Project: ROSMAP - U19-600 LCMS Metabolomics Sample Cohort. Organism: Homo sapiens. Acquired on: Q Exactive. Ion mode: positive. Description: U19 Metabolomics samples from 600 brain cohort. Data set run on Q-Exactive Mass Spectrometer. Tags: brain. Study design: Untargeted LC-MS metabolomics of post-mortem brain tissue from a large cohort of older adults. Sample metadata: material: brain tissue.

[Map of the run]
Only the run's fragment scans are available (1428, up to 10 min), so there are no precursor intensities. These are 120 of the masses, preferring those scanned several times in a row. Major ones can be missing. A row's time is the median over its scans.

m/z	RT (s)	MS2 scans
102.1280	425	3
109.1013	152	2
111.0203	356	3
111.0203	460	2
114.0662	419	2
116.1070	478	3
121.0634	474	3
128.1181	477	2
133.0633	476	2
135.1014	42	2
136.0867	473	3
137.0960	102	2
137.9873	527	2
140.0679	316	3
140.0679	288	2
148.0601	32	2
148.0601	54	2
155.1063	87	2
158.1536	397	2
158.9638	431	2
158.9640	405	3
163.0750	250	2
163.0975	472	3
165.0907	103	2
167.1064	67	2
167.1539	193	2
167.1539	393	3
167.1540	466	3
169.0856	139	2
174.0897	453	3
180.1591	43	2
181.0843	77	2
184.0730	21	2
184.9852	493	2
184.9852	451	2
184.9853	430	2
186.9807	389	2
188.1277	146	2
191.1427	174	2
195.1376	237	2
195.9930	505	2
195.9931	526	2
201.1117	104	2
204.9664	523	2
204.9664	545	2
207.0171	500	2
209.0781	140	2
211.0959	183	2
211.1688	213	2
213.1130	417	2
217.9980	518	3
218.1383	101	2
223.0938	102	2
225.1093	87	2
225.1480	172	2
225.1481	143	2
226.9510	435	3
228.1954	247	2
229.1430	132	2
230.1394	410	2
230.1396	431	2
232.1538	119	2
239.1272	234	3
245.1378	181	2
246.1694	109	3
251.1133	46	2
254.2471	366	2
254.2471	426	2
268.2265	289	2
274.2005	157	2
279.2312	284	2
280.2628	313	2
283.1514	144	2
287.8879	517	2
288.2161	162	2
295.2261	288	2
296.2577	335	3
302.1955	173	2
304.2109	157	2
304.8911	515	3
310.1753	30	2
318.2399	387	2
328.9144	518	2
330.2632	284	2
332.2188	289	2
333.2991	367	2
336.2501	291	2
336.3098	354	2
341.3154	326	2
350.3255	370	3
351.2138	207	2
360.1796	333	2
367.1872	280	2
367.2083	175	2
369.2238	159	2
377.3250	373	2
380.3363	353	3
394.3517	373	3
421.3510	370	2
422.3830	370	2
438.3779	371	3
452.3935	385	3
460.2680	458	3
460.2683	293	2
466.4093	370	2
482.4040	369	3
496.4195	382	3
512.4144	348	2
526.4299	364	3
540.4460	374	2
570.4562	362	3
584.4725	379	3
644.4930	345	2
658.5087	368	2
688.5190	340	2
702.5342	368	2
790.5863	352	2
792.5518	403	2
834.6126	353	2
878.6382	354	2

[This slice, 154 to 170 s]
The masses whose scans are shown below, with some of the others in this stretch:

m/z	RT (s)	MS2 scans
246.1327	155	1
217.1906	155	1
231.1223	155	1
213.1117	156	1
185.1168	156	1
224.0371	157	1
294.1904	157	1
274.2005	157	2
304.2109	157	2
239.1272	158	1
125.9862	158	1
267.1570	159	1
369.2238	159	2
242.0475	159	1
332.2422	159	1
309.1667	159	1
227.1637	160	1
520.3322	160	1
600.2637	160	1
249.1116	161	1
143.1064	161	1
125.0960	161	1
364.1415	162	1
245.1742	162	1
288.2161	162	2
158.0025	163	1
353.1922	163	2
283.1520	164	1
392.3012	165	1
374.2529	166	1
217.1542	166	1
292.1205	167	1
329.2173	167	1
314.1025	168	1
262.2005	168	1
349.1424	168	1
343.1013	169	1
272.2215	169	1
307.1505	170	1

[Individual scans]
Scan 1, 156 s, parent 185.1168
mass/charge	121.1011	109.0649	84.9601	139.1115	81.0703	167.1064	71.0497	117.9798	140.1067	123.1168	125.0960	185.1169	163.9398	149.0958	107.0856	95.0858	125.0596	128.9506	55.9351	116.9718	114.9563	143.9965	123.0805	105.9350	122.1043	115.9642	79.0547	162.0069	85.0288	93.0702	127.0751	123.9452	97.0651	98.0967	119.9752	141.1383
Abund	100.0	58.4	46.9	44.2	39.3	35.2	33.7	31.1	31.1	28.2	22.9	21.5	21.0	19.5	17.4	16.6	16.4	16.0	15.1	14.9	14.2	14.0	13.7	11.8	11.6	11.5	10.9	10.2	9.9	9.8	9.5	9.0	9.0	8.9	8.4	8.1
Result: Ion C10H17O3+, likely [M+H]+ of C10H16O3; structure open.
Peak formulas, by exact mass: 185.1169: precursor; 167.1064: C10H15O2+ (loss of H2O); 149.0958: C10H13O+ (loss of 2 H2O); 139.1115: C9H15O+ (loss of CH2O2); 127.0751: C7H11O2+ (loss of C3H6O); 125.0960: C8H13O+ (loss of C2H4O2); 125.0596: C7H9O2+ (loss of C3H8O); 123.1168: C9H15+ (loss of CH2O3); 123.0805: C8H11O+ (loss of C2H6O2); 121.1011: C9H13+ (loss of CH2O2 + H2O); 109.0649: C7H9O+ (loss of C3H8O2); 107.0856: C8H11+ (loss of C2H6O3); 97.0651: C6H9O+ (loss of C4H8O2); 95.0858: C7H11+ (loss of C3H6O3); 93.0702: C7H9+ (loss of C3H8O3); 85.0288: C4H5O2+; 81.0703: C6H9+; 79.0547: C6H7+; 71.0497: C4H7O+

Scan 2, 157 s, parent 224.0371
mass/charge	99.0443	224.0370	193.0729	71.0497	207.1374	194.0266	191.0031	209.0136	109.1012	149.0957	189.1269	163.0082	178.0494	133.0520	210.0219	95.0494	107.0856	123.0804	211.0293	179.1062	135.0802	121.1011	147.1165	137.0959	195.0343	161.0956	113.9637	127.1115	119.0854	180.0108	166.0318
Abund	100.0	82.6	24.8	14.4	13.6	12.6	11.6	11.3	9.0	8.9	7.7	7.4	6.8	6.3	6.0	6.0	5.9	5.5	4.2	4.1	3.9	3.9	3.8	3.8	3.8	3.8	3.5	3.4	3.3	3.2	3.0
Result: Ion C10H10NO3S+, likely [M+H]+ of C10H9NO3S; structure open. This scan alone may not settle the call.
Peak formulas, by exact mass: 224.0370: precursor; 210.0219: C9H8NO3S+ (loss of CH2); 209.0136: C9H7NO3S+•; 194.0266: C9H8NO2S+ (loss of CH2O); 191.0031: C9H5NO2S+•; 178.0494: C9H8NO3+ (loss of CH2S); 99.0443: C5H7O2+; 95.0494: C6H7O+; 71.0497: C4H7O+

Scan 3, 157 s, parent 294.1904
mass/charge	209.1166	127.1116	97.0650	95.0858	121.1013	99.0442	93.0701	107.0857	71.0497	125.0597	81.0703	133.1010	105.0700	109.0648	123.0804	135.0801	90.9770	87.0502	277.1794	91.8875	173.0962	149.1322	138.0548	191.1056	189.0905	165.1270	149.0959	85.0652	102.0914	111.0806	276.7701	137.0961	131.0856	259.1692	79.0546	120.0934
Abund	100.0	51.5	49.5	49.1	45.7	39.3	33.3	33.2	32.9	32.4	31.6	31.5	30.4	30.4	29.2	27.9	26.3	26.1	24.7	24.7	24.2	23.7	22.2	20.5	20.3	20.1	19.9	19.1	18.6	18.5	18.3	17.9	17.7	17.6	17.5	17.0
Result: Best ion formula, uncertain: C13H28NO6+.
Peak formulas, by exact mass: 209.1166: C12H17O3+; 165.1270: C11H17O+; 149.1322: C11H17+; 149.0959: C10H13O+; 138.0548: C7H8NO2+; 137.0961: C9H13O+; 135.0801: C9H11O+; 133.1010: C10H13+; 131.0856: C10H11+; 127.1116: C8H15O+; 125.0597: C7H9O2+; 123.0804: C8H11O+; 121.1013: C9H13+; 120.0934: C9H12+•; 111.0806: C7H11O+; 109.0648: C7H9O+; 107.0857: C8H11+; 105.0700: C8H9+; 102.0914: C5H12NO+; 99.0442: C5H7O2+; 97.0650: C6H9O+; 95.0858: C7H11+; 93.0701: C7H9+; 85.0652: C5H9O+; 81.0703: C6H9+; 79.0546: C6H7+; 71.0497: C4H7O+

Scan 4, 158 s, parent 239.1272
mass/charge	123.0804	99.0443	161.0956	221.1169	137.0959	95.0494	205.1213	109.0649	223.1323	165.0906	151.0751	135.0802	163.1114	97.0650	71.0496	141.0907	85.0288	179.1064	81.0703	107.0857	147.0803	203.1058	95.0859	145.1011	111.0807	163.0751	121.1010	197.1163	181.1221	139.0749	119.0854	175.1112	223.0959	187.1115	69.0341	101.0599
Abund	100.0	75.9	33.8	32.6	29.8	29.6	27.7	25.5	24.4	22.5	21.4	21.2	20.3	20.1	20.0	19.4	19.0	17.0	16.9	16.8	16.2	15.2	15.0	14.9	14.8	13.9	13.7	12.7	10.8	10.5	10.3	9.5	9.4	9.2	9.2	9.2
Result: Ion C13H19O4+, likely [M+H]+ of C13H18O4; structure open. This scan alone may not settle the call.
Peak formulas, by exact mass: 223.0959: C12H15O4+ (loss of CH4); 221.1169: C13H17O3+ (loss of H2O); 203.1058: C13H15O2+ (loss of 2 H2O); 197.1163: C11H17O3+ (loss of C2H2O); 181.1221: C11H17O2+ (loss of C2H2O2); 179.1064: C11H15O2+ (loss of C2H4O2); 175.1112: C12H15O+ (loss of CH2O2 + H2O); 165.0906: C10H13O2+ (loss of C3H6O2); 163.1114: C11H15O+ (loss of C2H4O3); 163.0751: C10H11O2+ (loss of C3H8O2); 161.0956: C11H13O+ (loss of C2H6O3); 151.0751: C9H11O2+ (loss of C4H8O2); 147.0803: C10H11O+ (loss of C3H8O3); 145.1011: C11H13+ (loss of C2H6O4); 141.0907: C8H13O2+ (loss of C5H6O2); 139.0749: C8H11O2+; 137.0959: C9H13O+; 135.0802: C9H11O+; 123.0804: C8H11O+; 121.1010: C9H13+; 119.0854: C9H11+; 111.0807: C7H11O+; 109.0649: C7H9O+; 107.0857: C8H11+; 101.0599: C5H9O2+; 99.0443: C5H7O2+; 97.0650: C6H9O+; 95.0859: C7H11+; 95.0494: C6H7O+; 85.0288: C4H5O2+; 81.0703: C6H9+; 71.0496: C4H7O+; 69.0341: C4H5O+

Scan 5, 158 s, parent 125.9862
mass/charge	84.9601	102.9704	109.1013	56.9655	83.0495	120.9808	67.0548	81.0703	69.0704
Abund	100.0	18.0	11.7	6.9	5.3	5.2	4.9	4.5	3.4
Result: Reads as calcium adduct ion (CaC3H4NO2+).

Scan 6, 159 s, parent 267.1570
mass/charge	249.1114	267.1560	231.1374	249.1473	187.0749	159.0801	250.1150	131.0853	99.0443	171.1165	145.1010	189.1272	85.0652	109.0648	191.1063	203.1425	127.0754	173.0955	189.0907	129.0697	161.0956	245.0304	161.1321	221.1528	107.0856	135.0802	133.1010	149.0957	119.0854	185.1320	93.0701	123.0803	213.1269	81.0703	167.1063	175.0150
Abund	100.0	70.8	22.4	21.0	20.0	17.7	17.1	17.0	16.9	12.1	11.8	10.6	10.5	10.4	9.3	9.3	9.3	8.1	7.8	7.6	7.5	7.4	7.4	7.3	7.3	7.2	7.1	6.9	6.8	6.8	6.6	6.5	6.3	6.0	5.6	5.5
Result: Best ion formula, uncertain: C13H24NaO4+. This scan alone may not settle the call.

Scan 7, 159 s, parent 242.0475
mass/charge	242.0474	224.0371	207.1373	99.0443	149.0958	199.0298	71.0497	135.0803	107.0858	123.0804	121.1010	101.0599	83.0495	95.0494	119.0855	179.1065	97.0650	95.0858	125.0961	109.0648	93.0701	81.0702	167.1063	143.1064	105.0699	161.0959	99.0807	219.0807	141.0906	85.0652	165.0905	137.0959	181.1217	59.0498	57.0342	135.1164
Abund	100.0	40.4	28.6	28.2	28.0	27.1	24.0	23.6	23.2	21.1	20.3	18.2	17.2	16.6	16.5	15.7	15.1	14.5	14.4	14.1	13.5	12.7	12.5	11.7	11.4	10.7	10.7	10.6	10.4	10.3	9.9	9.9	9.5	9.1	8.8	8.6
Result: Ion C10H12NO4S+, likely [M+H]+ of C10H11NO4S; structure open. This scan alone may not settle the call.
Peak formulas, by exact mass: 242.0474: precursor; 224.0371: C10H10NO3S+ (loss of H2O); 199.0298: C8H9NO3S+•; 135.0803: C9H11O+; 123.0804: C8H11O+; 119.0855: C9H11+; 109.0648: C7H9O+; 107.0858: C8H11+; 105.0699: C8H9+; 101.0599: C5H9O2+; 99.0443: C5H7O2+; 97.0650: C6H9O+; 95.0858: C7H11+; 95.0494: C6H7O+; 93.0701: C7H9+; 85.0652: C5H9O+; 83.0495: C5H7O+; 81.0702: C6H9+; 71.0497: C4H7O+; 59.0498: C3H7O+; 57.0342: C3H5O+

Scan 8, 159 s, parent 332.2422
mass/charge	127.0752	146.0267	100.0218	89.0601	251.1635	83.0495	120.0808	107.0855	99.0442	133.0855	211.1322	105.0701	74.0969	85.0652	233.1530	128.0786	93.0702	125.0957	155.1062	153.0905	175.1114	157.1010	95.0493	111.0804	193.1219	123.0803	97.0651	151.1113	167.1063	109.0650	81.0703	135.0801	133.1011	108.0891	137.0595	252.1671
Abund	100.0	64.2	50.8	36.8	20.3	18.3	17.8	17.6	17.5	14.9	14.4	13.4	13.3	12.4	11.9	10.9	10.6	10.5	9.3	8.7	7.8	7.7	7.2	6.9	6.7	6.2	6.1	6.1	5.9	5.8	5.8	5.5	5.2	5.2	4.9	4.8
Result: Best ion formula, uncertain: C17H34NO5+.
Peak formulas, by exact mass: 251.1635: C15H23O3+; 233.1530: C15H21O2+; 175.1114: C12H15O+; 167.1063: C10H15O2+; 157.1010: C12H13+; 155.1062: C9H15O2+; 153.0905: C9H13O2+; 151.1113: C10H15O+; 137.0595: C8H9O2+; 135.0801: C9H11O+; 133.1011: C10H13+; 127.0752: C7H11O2+; 125.0957: C8H13O+; 123.0803: C8H11O+; 111.0804: C7H11O+; 109.0650: C7H9O+; 107.0855: C8H11+; 105.0701: C8H9+; 99.0442: C5H7O2+; 97.0651: C6H9O+; 95.0493: C6H7O+; 93.0702: C7H9+; 85.0652: C5H9O+; 83.0495: C5H7O+; 81.0703: C6H9+

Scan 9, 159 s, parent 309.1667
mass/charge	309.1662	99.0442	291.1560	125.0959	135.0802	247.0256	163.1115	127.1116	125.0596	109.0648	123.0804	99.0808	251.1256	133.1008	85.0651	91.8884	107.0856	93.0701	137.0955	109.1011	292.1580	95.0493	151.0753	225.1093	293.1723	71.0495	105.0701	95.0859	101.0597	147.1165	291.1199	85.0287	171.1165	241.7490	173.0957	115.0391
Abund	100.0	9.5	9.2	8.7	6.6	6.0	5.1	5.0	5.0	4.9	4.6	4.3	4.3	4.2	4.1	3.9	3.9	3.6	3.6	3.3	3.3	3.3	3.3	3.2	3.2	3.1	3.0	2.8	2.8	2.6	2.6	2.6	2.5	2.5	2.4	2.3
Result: Best ion formula, uncertain: C15H26NaO5+.
Peak formulas, by exact mass: 309.1662: precursor; 291.1560: C15H24NaO4+ (loss of H2O); 251.1256: C12H20NaO4+ (loss of C3H6O); 225.1093: C10H18NaO4+ (loss of C5H8O); 173.0957: C12H13O+; 171.1165: C13H15+; 163.1115: C11H15O+; 151.0753: C9H11O2+; 147.1165: C11H15+; 137.0955: C9H13O+; 135.0802: C9H11O+; 133.1008: C10H13+; 127.1116: C8H15O+; 125.0959: C8H13O+; 125.0596: C7H9O2+; 123.0804: C8H11O+; 115.0391: C5H7O3+; 109.1011: C8H13+; 109.0648: C7H9O+; 107.0856: C8H11+; 105.0701: C8H9+; 101.0597: C5H9O2+; 99.0808: C6H11O+; 99.0442: C5H7O2+; 95.0859: C7H11+; 95.0493: C6H7O+; 93.0701: C7H9+; 85.0651: C5H9O+; 85.0287: C4H5O2+; 71.0495: C4H7O+

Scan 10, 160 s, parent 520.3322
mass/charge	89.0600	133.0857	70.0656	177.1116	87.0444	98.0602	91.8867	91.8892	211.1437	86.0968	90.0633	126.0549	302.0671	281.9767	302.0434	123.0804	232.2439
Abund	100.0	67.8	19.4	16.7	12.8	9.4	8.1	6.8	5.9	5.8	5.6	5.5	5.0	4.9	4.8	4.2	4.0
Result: [M+NH4]+ of C22H46O12, probably undecaethylene glycol, OCCOCCOCCOCCOCCOCCOCCOCCOCCOCCOCCO. Likely class: Organooxygen compounds.
Peak formulas, by exact mass: 177.1116: C8H17O4+ from *CCOCCOCCOCCO; 133.0857: C6H13O3+ from *CCOCCOCCO; 123.0804: C8H11O+; 89.0600: C4H9O2+ from *CCOCCO; 87.0444: C4H7O2+
Possible structures for C22H46O12 [M+NH4]+ (probability): 0.77 undecaethylene glycol, OCCOCCOCCOCCOCCOCCOCCOCCOCCOCCOCCO; 0.23 not listed

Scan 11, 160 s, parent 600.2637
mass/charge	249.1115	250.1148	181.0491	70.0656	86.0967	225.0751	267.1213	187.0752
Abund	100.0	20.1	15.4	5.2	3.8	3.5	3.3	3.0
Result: [M+NH4]+ of C28H38O13; probably Lyoniresinol 9'-glucoside, COc1cc(C2c3c(cc(OC)c(O)c3OC)CC(CO)C2COC2OC(CO)C(O)C(O)C2O)cc(OC)c1O or a near isomer. Likely class: Lignan glycosides.
Peak formulas, by exact mass: 249.1115: C14H17O4+; 181.0491: C9H9O4+
Possible structures for C28H38O13 [M+NH4]+ (probability): 0.34 Lyoniresinol 9'-glucoside, COc1cc(C2c3c(cc(OC)c(O)c3OC)CC(CO)C2COC2OC(CO)C(O)C(O)C2O)cc(OC)c1O; 0.04 5,5'-Dimethoxylariciresinol 4-O-glucoside, COc1cc(CC2COC(c3cc(OC)c(OC4OC(CO)C(O)C(O)C4O)c(OC)c3)C2CO)cc(OC)c1O; 0.62 not listed

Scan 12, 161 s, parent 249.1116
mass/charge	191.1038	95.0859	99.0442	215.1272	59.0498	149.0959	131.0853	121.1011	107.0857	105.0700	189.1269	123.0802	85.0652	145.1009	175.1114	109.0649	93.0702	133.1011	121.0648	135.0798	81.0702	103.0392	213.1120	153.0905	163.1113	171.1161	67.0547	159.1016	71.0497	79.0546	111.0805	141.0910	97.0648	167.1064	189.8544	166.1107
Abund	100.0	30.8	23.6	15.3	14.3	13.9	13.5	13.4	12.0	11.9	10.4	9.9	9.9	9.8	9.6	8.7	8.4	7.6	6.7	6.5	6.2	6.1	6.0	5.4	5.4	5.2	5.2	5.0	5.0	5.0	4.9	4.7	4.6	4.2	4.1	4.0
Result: Ion formula C14H17O4+; adduct and structure open. This scan alone may not settle the call.
Peak formulas, by exact mass: 175.1114: C12H15O+ (loss of C2H2O3); 171.1161: C13H15+ (loss of CH2O4); 167.1064: C10H15O2+ (loss of C4H2O2); 163.1113: C11H15O+ (loss of C3H2O3); 153.0905: C9H13O2+ (loss of C5H4O2); 149.0959: C10H13O+; 145.1009: C11H13+; 141.0910: C8H13O2+; 135.0798: C9H11O+; 133.1011: C10H13+; 131.0853: C10H11+; 123.0802: C8H11O+; 121.1011: C9H13+; 121.0648: C8H9O+; 111.0805: C7H11O+; 109.0649: C7H9O+; 107.0857: C8H11+; 105.0700: C8H9+; 103.0392: C4H7O3+; 99.0442: C5H7O2+; 97.0648: C6H9O+; 95.0859: C7H11+; 93.0702: C7H9+; 85.0652: C5H9O+; 81.0702: C6H9+; 79.0546: C6H7+; 71.0497: C4H7O+; 67.0547: C5H7+; 59.0498: C3H7O+

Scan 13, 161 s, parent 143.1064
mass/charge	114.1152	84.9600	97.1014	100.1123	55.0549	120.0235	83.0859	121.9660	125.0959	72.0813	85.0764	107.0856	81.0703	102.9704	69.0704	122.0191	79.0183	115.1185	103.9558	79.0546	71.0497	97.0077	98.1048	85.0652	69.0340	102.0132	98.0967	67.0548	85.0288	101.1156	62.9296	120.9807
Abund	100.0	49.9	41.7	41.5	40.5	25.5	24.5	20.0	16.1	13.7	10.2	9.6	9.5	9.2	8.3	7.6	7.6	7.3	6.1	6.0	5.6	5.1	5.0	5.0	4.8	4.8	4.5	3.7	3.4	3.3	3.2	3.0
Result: Ion C8H15O2+, likely [M+H]+ of C8H14O2; structure open. Much of the strong signal is not assigned to this ion.

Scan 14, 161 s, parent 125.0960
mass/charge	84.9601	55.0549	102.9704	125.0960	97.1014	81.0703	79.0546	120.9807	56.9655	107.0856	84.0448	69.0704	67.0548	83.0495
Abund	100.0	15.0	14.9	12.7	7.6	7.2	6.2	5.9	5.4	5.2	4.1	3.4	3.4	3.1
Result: Appears at about the same time as scan 13, and together they fit one molecule, C8H14O2, as [M+H]+ there and [M+H-H2O]+ here. The ion is then C8H13O+.

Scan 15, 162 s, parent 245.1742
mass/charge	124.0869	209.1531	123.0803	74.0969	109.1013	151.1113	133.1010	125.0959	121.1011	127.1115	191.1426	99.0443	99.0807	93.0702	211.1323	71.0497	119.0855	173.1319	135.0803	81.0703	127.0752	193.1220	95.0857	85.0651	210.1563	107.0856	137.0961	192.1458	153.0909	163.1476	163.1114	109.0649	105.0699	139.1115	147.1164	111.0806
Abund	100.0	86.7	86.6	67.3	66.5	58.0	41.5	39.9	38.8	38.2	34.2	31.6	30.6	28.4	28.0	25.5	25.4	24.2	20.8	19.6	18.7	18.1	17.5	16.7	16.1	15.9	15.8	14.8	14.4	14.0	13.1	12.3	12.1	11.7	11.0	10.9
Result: Ion C13H25O4+, likely [M+H]+ of C13H24O4; structure open.
Peak formulas, by exact mass: 211.1323: C12H19O3+; 209.1531: C13H21O2+ (loss of 2 H2O); 193.1220: C12H17O2+; 191.1426: C13H19O+ (loss of 3 H2O); 173.1319: C13H17+; 163.1476: C12H19+; 163.1114: C11H15O+; 151.1113: C10H15O+; 147.1164: C11H15+; 139.1115: C9H15O+; 133.1010: C10H13+; 127.1115: C8H15O+; 127.0752: C7H11O2+; 125.0959: C8H13O+; 123.0803: C8H11O+; 121.1011: C9H13+; 119.0855: C9H11+; 111.0806: C7H11O+; 109.1013: C8H13+; 109.0649: C7H9O+; 107.0856: C8H11+; 105.0699: C8H9+; 99.0807: C6H11O+; 99.0443: C5H7O2+; 95.0857: C7H11+; 93.0702: C7H9+; 85.0651: C5H9O+; 81.0703: C6H9+; 71.0497: C4H7O+

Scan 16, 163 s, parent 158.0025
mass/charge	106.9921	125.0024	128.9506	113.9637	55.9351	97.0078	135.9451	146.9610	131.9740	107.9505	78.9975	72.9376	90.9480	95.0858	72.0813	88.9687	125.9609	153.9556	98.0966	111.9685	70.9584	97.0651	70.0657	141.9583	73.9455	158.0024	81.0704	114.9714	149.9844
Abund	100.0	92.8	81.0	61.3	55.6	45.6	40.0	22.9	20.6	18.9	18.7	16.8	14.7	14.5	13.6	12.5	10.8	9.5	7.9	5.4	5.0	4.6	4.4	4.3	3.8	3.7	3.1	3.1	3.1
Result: Reads as iron adduct ion (FeC5H10O2+). This scan alone may not settle the call.

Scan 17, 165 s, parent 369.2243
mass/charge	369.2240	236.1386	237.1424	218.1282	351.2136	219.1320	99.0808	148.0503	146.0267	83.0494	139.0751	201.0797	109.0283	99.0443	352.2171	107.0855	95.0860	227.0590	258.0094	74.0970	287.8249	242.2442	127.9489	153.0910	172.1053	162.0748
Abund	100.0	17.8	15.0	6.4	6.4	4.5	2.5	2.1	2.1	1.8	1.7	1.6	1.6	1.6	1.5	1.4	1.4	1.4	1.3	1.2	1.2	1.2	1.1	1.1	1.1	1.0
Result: Ion C18H34NaO6+, likely [M+Na]+ of C18H34O6; structure open.
Peak formulas, by exact mass: 369.2240: precursor; 351.2136: C18H32NaO5+ (loss of H2O); 153.0910: C9H13O2+; 139.0751: C8H11O2+; 109.0283: C6H5O2+; 107.0855: C8H11+; 99.0808: C6H11O+; 99.0443: C5H7O2+; 95.0860: C7H11+; 83.0494: C5H7O+

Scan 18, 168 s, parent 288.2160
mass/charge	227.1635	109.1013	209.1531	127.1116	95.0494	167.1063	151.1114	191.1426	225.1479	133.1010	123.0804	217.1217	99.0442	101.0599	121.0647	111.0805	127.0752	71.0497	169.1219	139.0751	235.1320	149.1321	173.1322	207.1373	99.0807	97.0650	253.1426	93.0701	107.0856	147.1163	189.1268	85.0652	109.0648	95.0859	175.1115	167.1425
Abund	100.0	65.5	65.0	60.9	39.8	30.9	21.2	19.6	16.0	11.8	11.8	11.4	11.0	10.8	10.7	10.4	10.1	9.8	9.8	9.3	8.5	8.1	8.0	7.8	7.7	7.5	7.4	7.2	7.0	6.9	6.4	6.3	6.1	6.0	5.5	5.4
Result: Best ion formula, uncertain: C15H30NO4+.
Peak formulas, by exact mass: 227.1635: C13H23O3+ (loss of C2H7NO); 225.1479: C13H21O3+; 209.1531: C13H21O2+; 207.1373: C13H19O2+; 191.1426: C13H19O+; 189.1268: C13H17O+; 175.1115: C12H15O+; 173.1322: C13H17+; 169.1219: C10H17O2+; 167.1425: C11H19O+; 151.1114: C10H15O+; 149.1321: C11H17+; 147.1163: C11H15+; 139.0751: C8H11O2+; 133.1010: C10H13+; 127.1116: C8H15O+; 127.0752: C7H11O2+; 123.0804: C8H11O+; 121.0647: C8H9O+; 111.0805: C7H11O+; 109.1013: C8H13+; 109.0648: C7H9O+; 107.0856: C8H11+; 101.0599: C5H9O2+; 99.0807: C6H11O+; 99.0442: C5H7O2+; 97.0650: C6H9O+; 95.0859: C7H11+; 95.0494: C6H7O+; 93.0701: C7H9+; 85.0652: C5H9O+; 71.0497: C4H7O+

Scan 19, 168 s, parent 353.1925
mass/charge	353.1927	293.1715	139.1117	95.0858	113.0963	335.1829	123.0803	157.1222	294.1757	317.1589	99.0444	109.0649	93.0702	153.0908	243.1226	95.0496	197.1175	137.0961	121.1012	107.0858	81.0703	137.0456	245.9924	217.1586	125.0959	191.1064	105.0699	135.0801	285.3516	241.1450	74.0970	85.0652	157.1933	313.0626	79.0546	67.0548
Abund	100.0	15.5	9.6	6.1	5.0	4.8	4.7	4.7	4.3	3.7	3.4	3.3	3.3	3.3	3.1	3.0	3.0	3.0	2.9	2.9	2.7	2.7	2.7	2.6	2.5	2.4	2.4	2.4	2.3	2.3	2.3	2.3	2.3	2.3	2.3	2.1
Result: Best ion formula, uncertain: C17H30NaO6+.
Peak formulas, by exact mass: 353.1927: precursor; 335.1829: C17H28NaO5+ (loss of H2O); 293.1715: C15H26NaO4+ (loss of C2H4O2); 243.1226: C12H19O5+; 217.1586: C15H21O+; 197.1175: C11H17O3+; 191.1064: C12H15O2+; 157.1222: C9H17O2+; 153.0908: C9H13O2+; 139.1117: C9H15O+; 137.0961: C9H13O+; 135.0801: C9H11O+; 125.0959: C8H13O+; 123.0803: C8H11O+; 121.1012: C9H13+; 113.0963: C7H13O+; 109.0649: C7H9O+; 107.0858: C8H11+; 105.0699: C8H9+; 99.0444: C5H7O2+; 95.0858: C7H11+; 95.0496: C6H7O+; 93.0702: C7H9+; 85.0652: C5H9O+; 81.0703: C6H9+; 79.0546: C6H7+; 67.0548: C5H7+

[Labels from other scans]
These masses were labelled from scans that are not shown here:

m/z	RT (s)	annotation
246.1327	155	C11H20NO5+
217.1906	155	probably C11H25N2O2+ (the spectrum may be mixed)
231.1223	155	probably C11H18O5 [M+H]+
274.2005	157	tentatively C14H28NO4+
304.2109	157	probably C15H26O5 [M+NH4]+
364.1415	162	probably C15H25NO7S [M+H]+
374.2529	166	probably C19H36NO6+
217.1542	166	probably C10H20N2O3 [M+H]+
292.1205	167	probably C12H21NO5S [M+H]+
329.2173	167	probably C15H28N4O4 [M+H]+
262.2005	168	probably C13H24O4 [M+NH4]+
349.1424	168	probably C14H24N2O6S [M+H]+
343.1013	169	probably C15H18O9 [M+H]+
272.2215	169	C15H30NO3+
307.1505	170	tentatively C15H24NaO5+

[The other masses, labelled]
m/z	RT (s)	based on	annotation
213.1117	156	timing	probably [M+H-H2O]+ of the molecule that gives 231.1223 (C11H18O5)
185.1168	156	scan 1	probably C10H16O3 [M+H]+
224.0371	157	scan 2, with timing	probably [M+H-H2O]+ of the molecule that gives 242.0475 (C10H11NO4S)
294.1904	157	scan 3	tentatively C13H28NO6+
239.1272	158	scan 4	probably C13H18O4 [M+H]+
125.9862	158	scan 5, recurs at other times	probably a calcium adduct ion (perhaps background, or a peak's tail)
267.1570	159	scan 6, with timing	probably [M+Na]+ of the molecule that gives 245.1742 (C13H24O4)
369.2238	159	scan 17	probably C18H34O6 [M+Na]+
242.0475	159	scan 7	probably C10H11NO4S [M+H]+
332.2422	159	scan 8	tentatively C17H34NO5+
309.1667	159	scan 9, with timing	probably [M+Na]+ of the molecule that gives 304.2109 (C15H26O5)
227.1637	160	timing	probably [M+H-H2O]+ of the molecule that gives 245.1742 (C13H24O4)
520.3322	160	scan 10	likely undecaethylene glycol, C22H46O12 [M+NH4]+, usually a lab contaminant
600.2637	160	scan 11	likely Lyoniresinol 9'-glucoside or an isomer, C28H38O13 [M+NH4]+
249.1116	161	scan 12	probably C14H17O4+
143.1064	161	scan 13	probably C8H14O2 [M+H]+ (the spectrum may be mixed)
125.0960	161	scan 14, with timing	probably [M+H-H2O]+ of the molecule that gives 143.1064 (C8H14O2)
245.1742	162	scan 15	probably C13H24O4 [M+H]+
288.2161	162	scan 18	tentatively C15H30NO4+
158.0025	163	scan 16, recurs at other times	probably an iron adduct ion (perhaps background, or a peak's tail)
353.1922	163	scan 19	tentatively C17H30NaO6+
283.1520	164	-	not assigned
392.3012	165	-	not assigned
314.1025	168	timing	probably [M+Na]+ of the molecule that gives 292.1205 (C12H21NO5S)

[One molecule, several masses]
- At 155 s, 2 masses probably come from one molecule, C11H18O5: 231.1223 [M+H]+ and 213.1117 [M+H-H2O]+.
- At 157 s, 2 masses probably come from one molecule, C15H26O5: 304.2109 [M+NH4]+ and 309.1667 [M+Na]+.
- At 159 s, 2 masses probably come from one molecule, C10H11NO4S: 242.0475 [M+H]+ and 224.0371 [M+H-H2O]+.
- At 161 s, 2 masses probably come from one molecule, C8H14O2: 143.1064 [M+H]+ and 125.0960 [M+H-H2O]+.
- At 162 s, 3 masses probably come from one molecule, C13H24O4: 245.1742 [M+H]+, 267.1570 [M+Na]+ and 227.1637 [M+H-H2O]+.
- At 167 s, 2 masses probably come from one molecule, C12H21NO5S: 292.1205 [M+H]+ and 314.1025 [M+Na]+.